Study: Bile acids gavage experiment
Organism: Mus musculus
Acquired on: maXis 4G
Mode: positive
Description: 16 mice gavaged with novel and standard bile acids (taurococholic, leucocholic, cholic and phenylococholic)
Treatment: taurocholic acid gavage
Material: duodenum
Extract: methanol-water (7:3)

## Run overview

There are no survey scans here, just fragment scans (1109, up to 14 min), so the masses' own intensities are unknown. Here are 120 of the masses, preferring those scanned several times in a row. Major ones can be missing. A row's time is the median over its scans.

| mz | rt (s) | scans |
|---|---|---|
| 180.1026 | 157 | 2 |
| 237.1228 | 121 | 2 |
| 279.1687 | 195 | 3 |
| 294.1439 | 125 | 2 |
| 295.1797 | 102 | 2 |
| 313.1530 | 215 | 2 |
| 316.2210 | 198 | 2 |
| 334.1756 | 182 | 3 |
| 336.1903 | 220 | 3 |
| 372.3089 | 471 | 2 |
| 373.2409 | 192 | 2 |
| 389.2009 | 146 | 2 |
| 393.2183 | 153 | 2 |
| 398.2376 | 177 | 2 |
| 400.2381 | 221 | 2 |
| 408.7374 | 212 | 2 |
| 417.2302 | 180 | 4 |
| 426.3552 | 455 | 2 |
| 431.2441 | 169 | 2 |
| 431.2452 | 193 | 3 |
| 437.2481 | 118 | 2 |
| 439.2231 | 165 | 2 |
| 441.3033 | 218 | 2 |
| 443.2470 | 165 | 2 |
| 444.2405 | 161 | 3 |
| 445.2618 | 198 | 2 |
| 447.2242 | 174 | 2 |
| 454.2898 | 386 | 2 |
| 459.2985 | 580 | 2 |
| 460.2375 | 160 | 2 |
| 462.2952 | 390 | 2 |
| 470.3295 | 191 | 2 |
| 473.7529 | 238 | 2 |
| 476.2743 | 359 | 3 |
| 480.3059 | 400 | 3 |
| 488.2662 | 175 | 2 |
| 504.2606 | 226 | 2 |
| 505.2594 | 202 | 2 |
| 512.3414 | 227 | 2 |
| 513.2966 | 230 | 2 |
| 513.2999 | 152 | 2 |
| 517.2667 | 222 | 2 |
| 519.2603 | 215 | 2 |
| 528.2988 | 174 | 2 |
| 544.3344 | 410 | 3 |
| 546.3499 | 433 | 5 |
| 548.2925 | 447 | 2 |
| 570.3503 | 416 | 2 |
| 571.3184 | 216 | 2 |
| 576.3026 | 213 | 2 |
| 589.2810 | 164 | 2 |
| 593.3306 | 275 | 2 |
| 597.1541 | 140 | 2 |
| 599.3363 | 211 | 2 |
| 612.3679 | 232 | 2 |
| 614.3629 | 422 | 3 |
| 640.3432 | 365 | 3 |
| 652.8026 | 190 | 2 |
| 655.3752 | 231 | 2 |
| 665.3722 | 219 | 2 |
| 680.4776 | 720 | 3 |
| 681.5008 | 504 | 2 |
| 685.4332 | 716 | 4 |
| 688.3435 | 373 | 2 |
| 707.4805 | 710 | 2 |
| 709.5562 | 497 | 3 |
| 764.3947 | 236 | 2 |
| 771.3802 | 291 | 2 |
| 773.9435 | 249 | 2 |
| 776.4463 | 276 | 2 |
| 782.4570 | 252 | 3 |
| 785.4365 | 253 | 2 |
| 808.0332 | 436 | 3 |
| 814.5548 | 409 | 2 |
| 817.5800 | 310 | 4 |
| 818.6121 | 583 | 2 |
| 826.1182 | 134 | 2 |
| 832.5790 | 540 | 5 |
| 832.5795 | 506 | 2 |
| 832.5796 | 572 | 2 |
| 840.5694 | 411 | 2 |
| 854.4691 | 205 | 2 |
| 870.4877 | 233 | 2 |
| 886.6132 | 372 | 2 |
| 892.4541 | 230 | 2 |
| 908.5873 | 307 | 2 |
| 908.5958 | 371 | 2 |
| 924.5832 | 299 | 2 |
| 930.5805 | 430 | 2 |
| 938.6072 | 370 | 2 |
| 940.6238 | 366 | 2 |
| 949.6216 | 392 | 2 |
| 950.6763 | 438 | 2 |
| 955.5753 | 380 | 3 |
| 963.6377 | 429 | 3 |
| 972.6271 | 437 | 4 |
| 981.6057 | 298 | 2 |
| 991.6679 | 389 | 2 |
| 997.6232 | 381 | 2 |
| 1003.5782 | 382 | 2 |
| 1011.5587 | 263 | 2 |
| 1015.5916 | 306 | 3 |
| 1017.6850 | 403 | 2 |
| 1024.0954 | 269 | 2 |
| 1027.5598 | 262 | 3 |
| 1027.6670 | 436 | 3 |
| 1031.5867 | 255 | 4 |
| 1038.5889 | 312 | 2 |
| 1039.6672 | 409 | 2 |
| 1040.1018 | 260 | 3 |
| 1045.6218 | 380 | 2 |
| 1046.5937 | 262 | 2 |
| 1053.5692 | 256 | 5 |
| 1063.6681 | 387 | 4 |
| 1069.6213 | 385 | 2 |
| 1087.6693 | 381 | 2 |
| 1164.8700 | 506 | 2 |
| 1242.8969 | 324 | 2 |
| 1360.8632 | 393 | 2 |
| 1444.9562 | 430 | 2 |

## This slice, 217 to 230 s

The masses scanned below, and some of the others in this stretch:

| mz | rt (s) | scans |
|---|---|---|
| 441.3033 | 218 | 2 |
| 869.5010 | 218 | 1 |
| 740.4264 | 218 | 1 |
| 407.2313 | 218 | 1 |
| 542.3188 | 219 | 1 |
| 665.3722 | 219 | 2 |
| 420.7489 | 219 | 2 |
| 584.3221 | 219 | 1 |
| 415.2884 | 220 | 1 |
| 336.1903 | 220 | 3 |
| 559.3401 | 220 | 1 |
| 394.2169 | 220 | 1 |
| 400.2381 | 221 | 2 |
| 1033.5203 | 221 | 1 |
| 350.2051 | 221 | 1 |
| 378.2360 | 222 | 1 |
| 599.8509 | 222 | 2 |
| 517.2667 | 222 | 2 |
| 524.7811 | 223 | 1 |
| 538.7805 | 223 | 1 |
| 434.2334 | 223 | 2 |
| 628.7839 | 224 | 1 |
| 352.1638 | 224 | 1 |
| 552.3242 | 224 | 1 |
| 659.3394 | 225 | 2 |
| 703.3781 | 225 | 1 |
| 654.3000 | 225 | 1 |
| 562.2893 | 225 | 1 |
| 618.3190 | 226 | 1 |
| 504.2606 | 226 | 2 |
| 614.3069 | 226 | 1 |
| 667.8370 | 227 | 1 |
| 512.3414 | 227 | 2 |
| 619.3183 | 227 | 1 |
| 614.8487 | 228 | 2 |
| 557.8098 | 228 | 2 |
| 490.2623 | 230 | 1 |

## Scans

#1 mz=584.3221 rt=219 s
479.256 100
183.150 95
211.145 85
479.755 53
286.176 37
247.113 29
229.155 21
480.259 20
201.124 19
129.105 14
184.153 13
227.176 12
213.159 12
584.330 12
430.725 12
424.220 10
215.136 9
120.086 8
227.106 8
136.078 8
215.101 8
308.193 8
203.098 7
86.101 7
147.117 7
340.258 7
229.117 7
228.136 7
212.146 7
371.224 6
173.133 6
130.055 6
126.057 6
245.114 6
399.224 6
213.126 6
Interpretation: By mass alone: 173.133 C13H17+, 147.117 C11H15+. No confident formula. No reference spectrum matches.

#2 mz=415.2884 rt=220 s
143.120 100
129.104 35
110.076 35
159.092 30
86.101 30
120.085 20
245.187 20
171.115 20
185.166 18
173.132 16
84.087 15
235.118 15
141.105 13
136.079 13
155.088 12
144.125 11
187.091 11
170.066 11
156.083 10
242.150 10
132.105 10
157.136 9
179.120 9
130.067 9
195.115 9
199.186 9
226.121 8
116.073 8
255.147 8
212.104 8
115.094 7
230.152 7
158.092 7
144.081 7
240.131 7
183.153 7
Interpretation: Ion formula C20H39N4O5+; adduct and structure open. This scan alone may not settle the call. Some main peaks are unassigned, so the spectrum may be mixed.

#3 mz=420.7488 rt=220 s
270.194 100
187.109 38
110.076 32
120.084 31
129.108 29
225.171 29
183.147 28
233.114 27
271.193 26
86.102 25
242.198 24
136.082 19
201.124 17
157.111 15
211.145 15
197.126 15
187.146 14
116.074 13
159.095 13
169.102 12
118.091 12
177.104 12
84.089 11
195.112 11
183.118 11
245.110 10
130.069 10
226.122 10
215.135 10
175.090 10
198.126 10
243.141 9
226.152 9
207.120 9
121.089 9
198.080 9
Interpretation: No confident formula. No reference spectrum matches.

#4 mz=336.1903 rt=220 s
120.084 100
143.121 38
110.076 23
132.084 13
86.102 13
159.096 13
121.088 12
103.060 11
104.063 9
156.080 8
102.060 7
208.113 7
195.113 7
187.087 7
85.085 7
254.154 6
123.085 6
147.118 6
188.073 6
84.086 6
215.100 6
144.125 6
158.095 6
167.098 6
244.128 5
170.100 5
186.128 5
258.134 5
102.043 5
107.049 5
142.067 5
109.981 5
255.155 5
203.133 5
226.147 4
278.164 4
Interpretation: Best ion formula, uncertain: C17H26N3O4+. Some main peaks are unassigned, so the spectrum may be mixed.

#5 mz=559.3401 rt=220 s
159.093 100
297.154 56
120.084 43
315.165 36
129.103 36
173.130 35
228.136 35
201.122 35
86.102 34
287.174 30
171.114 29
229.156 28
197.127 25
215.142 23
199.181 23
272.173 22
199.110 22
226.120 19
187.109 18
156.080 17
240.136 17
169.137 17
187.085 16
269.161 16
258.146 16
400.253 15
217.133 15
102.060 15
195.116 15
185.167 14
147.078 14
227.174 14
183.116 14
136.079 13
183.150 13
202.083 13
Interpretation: Ion C25H47N6O8+, likely [M+H]+ of C25H46N6O8; structure open. This scan alone may not settle the call.
Peak assignments:
272.173 C11H22N5O3+
269.161 C12H21N4O3+
226.120 C10H16N3O3+
217.133 C13H17N2O+
215.142 C13H17N3+•
202.083 C7H12N3O4+
199.181 C11H23N2O+
199.110 C12H13N3+•
197.127 C8H15N5O+•
183.150 C10H19N2O+
156.080 C11H10N+

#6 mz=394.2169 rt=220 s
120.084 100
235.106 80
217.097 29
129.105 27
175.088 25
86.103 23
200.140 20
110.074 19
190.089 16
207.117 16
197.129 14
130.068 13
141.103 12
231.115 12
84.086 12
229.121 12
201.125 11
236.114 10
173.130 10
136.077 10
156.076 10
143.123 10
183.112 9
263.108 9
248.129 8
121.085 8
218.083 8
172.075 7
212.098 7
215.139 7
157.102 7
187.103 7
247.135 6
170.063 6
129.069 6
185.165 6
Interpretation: By mass alone: 157.102 C12H13+, 156.076 C6H10N3O2+, 141.103 C7H13N2O+. No confident formula. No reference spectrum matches.

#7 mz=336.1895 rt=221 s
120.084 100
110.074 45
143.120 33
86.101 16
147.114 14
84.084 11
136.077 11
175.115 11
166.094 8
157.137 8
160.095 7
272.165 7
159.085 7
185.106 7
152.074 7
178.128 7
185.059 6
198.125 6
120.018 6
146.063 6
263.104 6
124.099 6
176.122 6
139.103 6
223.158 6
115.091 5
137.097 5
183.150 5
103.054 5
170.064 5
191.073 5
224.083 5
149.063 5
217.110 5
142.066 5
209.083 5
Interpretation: Ion C17H26N3O4+, likely [M+H]+ of C17H25N3O4; structure open. Some main peaks are unassigned, so the spectrum may be mixed.

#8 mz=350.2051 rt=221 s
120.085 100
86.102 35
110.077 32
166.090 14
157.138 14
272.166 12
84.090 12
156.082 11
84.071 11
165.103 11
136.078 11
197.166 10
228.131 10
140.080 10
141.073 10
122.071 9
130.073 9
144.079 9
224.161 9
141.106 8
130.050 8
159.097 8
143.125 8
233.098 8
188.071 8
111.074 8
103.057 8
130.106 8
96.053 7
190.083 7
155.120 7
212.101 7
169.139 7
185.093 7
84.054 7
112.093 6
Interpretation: Best ion formula, uncertain: C18H28N3O4+. Some main peaks are unassigned, so the spectrum may be mixed.

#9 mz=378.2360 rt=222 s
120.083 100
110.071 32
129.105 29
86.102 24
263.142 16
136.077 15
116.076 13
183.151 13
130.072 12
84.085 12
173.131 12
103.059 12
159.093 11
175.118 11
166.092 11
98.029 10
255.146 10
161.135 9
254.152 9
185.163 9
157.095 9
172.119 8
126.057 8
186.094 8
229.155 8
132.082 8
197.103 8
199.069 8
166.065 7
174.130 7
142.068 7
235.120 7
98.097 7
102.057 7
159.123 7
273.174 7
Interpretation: Ion formula C20H32N3O4+; adduct and structure open. This scan alone may not settle the call. Some main peaks are unassigned, so the spectrum may be mixed.

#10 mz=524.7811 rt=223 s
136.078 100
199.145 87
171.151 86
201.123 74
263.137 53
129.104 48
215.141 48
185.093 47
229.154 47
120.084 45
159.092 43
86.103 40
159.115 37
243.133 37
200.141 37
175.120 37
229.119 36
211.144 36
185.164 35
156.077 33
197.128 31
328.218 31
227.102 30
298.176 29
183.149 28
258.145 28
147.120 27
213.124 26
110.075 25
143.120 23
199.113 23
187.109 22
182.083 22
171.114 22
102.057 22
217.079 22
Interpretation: By mass alone: 159.092 C10H11N2+, 156.077 C6H10N3O2+. No confident formula. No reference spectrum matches.

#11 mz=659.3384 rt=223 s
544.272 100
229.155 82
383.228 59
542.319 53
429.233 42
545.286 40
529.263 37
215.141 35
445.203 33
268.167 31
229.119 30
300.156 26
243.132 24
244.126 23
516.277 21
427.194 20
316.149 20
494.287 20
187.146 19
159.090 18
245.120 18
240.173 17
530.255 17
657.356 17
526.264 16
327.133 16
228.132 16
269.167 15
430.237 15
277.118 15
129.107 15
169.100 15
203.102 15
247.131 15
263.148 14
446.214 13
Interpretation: Ion C32H47N6O9+, likely [M+H]+ of C32H46N6O9; structure open. This scan alone may not settle the call.
Peak assignments:
530.255 C30H34N4O5+•
529.263 C22H37N6O9+
516.277 C23H40N4O9+•
494.287 C25H40N3O7+
446.214 C19H32N3O9+
445.203 C17H29N6O8+
429.233 C19H33N4O7+
300.156 C13H22N3O5+
277.118 C14H17N2O4+
247.131 C11H15N6O+
244.126 C5H18N5O6+
243.132 C9H17N5O3+•
229.155 C11H21N2O3+
215.141 C13H17N3+•
203.102 C8H15N2O4+
169.100 C13H13+
Ranked candidates for C32H46N6O9 [M+H]+:
CC(NC(=O)C1CCCN1C(=O)C(Cc1ccccc1)NC(=O)C(N)CCC(=O)O)C(=O)NC(C(=O)N1CCCC1C(=O)O)C(C)C (in silico) (0.16)
other (0.84)

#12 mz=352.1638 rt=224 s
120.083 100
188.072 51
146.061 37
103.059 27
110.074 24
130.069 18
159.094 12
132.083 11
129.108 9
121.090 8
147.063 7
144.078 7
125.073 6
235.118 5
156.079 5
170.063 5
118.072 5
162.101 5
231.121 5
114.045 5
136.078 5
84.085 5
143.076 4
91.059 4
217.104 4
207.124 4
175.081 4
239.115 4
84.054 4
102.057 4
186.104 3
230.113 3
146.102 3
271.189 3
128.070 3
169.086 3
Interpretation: Ion formula C20H22N3O3+; adduct and structure open. This scan alone may not settle the call. Some main peaks are unassigned, so the spectrum may be mixed.

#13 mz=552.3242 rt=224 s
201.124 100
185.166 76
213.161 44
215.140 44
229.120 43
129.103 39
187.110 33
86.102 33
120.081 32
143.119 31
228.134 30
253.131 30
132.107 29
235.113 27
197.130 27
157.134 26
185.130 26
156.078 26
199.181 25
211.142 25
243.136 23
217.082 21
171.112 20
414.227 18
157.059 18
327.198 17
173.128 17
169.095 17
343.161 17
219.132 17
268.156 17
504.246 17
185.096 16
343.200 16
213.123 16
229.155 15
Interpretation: By mass alone: 157.134 C8H17N2O+, 129.103 C6H13N2O+, 120.081 C8H10N+. No confident formula. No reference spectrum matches.

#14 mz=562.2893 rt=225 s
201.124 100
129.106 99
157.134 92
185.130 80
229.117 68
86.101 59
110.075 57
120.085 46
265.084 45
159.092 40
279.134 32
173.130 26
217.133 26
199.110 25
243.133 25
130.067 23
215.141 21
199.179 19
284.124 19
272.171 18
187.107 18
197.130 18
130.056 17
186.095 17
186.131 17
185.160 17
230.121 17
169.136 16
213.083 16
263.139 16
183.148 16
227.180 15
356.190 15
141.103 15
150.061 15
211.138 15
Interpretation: By mass alone: 159.092 C10H11N2+, 157.134 C8H17N2O+, 141.103 C7H13N2O+. No confident formula. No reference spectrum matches.

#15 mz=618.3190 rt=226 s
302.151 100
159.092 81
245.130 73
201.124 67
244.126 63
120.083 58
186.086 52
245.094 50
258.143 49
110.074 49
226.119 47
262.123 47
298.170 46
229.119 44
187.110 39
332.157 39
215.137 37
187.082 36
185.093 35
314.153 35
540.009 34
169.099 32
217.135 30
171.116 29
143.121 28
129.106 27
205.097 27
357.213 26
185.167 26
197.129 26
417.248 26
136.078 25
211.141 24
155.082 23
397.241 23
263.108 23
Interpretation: By mass alone: 171.116 C13H15+, 159.092 C10H11N2+. No confident formula. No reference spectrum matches.

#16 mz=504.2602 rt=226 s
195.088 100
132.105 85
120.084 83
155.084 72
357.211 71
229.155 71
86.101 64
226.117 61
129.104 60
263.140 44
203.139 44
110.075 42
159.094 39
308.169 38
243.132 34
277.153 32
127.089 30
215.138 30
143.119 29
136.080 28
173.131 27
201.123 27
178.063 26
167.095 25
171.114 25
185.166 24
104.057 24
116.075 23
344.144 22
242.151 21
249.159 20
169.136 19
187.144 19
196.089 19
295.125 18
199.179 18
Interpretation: No confident formula. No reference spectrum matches.

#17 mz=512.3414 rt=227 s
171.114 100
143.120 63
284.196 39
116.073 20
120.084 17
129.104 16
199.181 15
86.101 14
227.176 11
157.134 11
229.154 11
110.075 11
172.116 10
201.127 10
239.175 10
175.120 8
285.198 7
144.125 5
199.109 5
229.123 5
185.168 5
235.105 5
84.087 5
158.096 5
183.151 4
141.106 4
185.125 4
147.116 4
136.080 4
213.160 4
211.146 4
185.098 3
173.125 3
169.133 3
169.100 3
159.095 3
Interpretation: Ion C25H46N5O6+, likely [M+H]+ of C25H45N5O6; structure open.
Peak assignments:
284.196 C14H26N3O3+
239.175 C13H23N2O2+
235.105 C7H15N4O5+
229.123 C15H17O2+
227.176 C12H23N2O2+
199.181 C11H23N2O+
199.109 C9H15N2O3+
171.114 C8H15N2O2+
158.096 C11H12N+
157.134 C8H17N2O+

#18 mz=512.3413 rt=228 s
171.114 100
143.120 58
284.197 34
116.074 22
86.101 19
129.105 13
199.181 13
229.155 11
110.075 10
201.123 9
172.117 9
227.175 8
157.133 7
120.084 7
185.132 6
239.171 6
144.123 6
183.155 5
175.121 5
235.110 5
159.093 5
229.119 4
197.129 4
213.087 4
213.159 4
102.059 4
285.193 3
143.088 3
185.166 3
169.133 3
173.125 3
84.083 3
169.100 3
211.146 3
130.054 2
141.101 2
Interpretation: Best ion formula, uncertain: C25H46N5O6+. This spectrum alone may not be enough to confirm it.

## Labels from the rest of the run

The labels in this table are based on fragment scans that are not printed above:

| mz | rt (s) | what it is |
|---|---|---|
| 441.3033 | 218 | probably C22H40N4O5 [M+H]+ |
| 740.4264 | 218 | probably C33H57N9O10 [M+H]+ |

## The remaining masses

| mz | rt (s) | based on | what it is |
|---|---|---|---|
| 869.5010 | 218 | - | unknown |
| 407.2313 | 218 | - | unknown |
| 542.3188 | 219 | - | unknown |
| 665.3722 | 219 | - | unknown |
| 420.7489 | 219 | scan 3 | unknown |
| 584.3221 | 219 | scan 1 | unknown |
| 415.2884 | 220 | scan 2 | probably C20H39N4O5+ (the spectrum may be mixed) |
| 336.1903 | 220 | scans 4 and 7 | probably C17H25N3O4 [M+H]+ (the spectrum may be mixed) |
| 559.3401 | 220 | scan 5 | probably C25H46N6O8 [M+H]+ |
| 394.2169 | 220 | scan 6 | unknown |
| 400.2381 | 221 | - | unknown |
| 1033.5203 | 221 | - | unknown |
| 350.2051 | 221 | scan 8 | tentatively C18H28N3O4+ (the spectrum may be mixed) |
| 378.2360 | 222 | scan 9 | probably C20H32N3O4+ (the spectrum may be mixed) |
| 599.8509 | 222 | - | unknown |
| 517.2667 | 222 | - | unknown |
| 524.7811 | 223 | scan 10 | unknown |
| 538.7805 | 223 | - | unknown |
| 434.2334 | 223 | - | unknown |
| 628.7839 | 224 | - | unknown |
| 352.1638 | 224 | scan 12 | probably C20H22N3O3+ (the spectrum may be mixed) |
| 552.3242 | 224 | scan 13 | unknown |
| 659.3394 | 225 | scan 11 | probably C32H46N6O9 [M+H]+ |
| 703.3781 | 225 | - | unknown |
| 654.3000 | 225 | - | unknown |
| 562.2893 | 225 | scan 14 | unknown |
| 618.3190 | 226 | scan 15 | unknown |
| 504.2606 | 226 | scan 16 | unknown |
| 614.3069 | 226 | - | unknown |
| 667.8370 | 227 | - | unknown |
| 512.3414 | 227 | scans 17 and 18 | probably C25H45N5O6 [M+H]+ |
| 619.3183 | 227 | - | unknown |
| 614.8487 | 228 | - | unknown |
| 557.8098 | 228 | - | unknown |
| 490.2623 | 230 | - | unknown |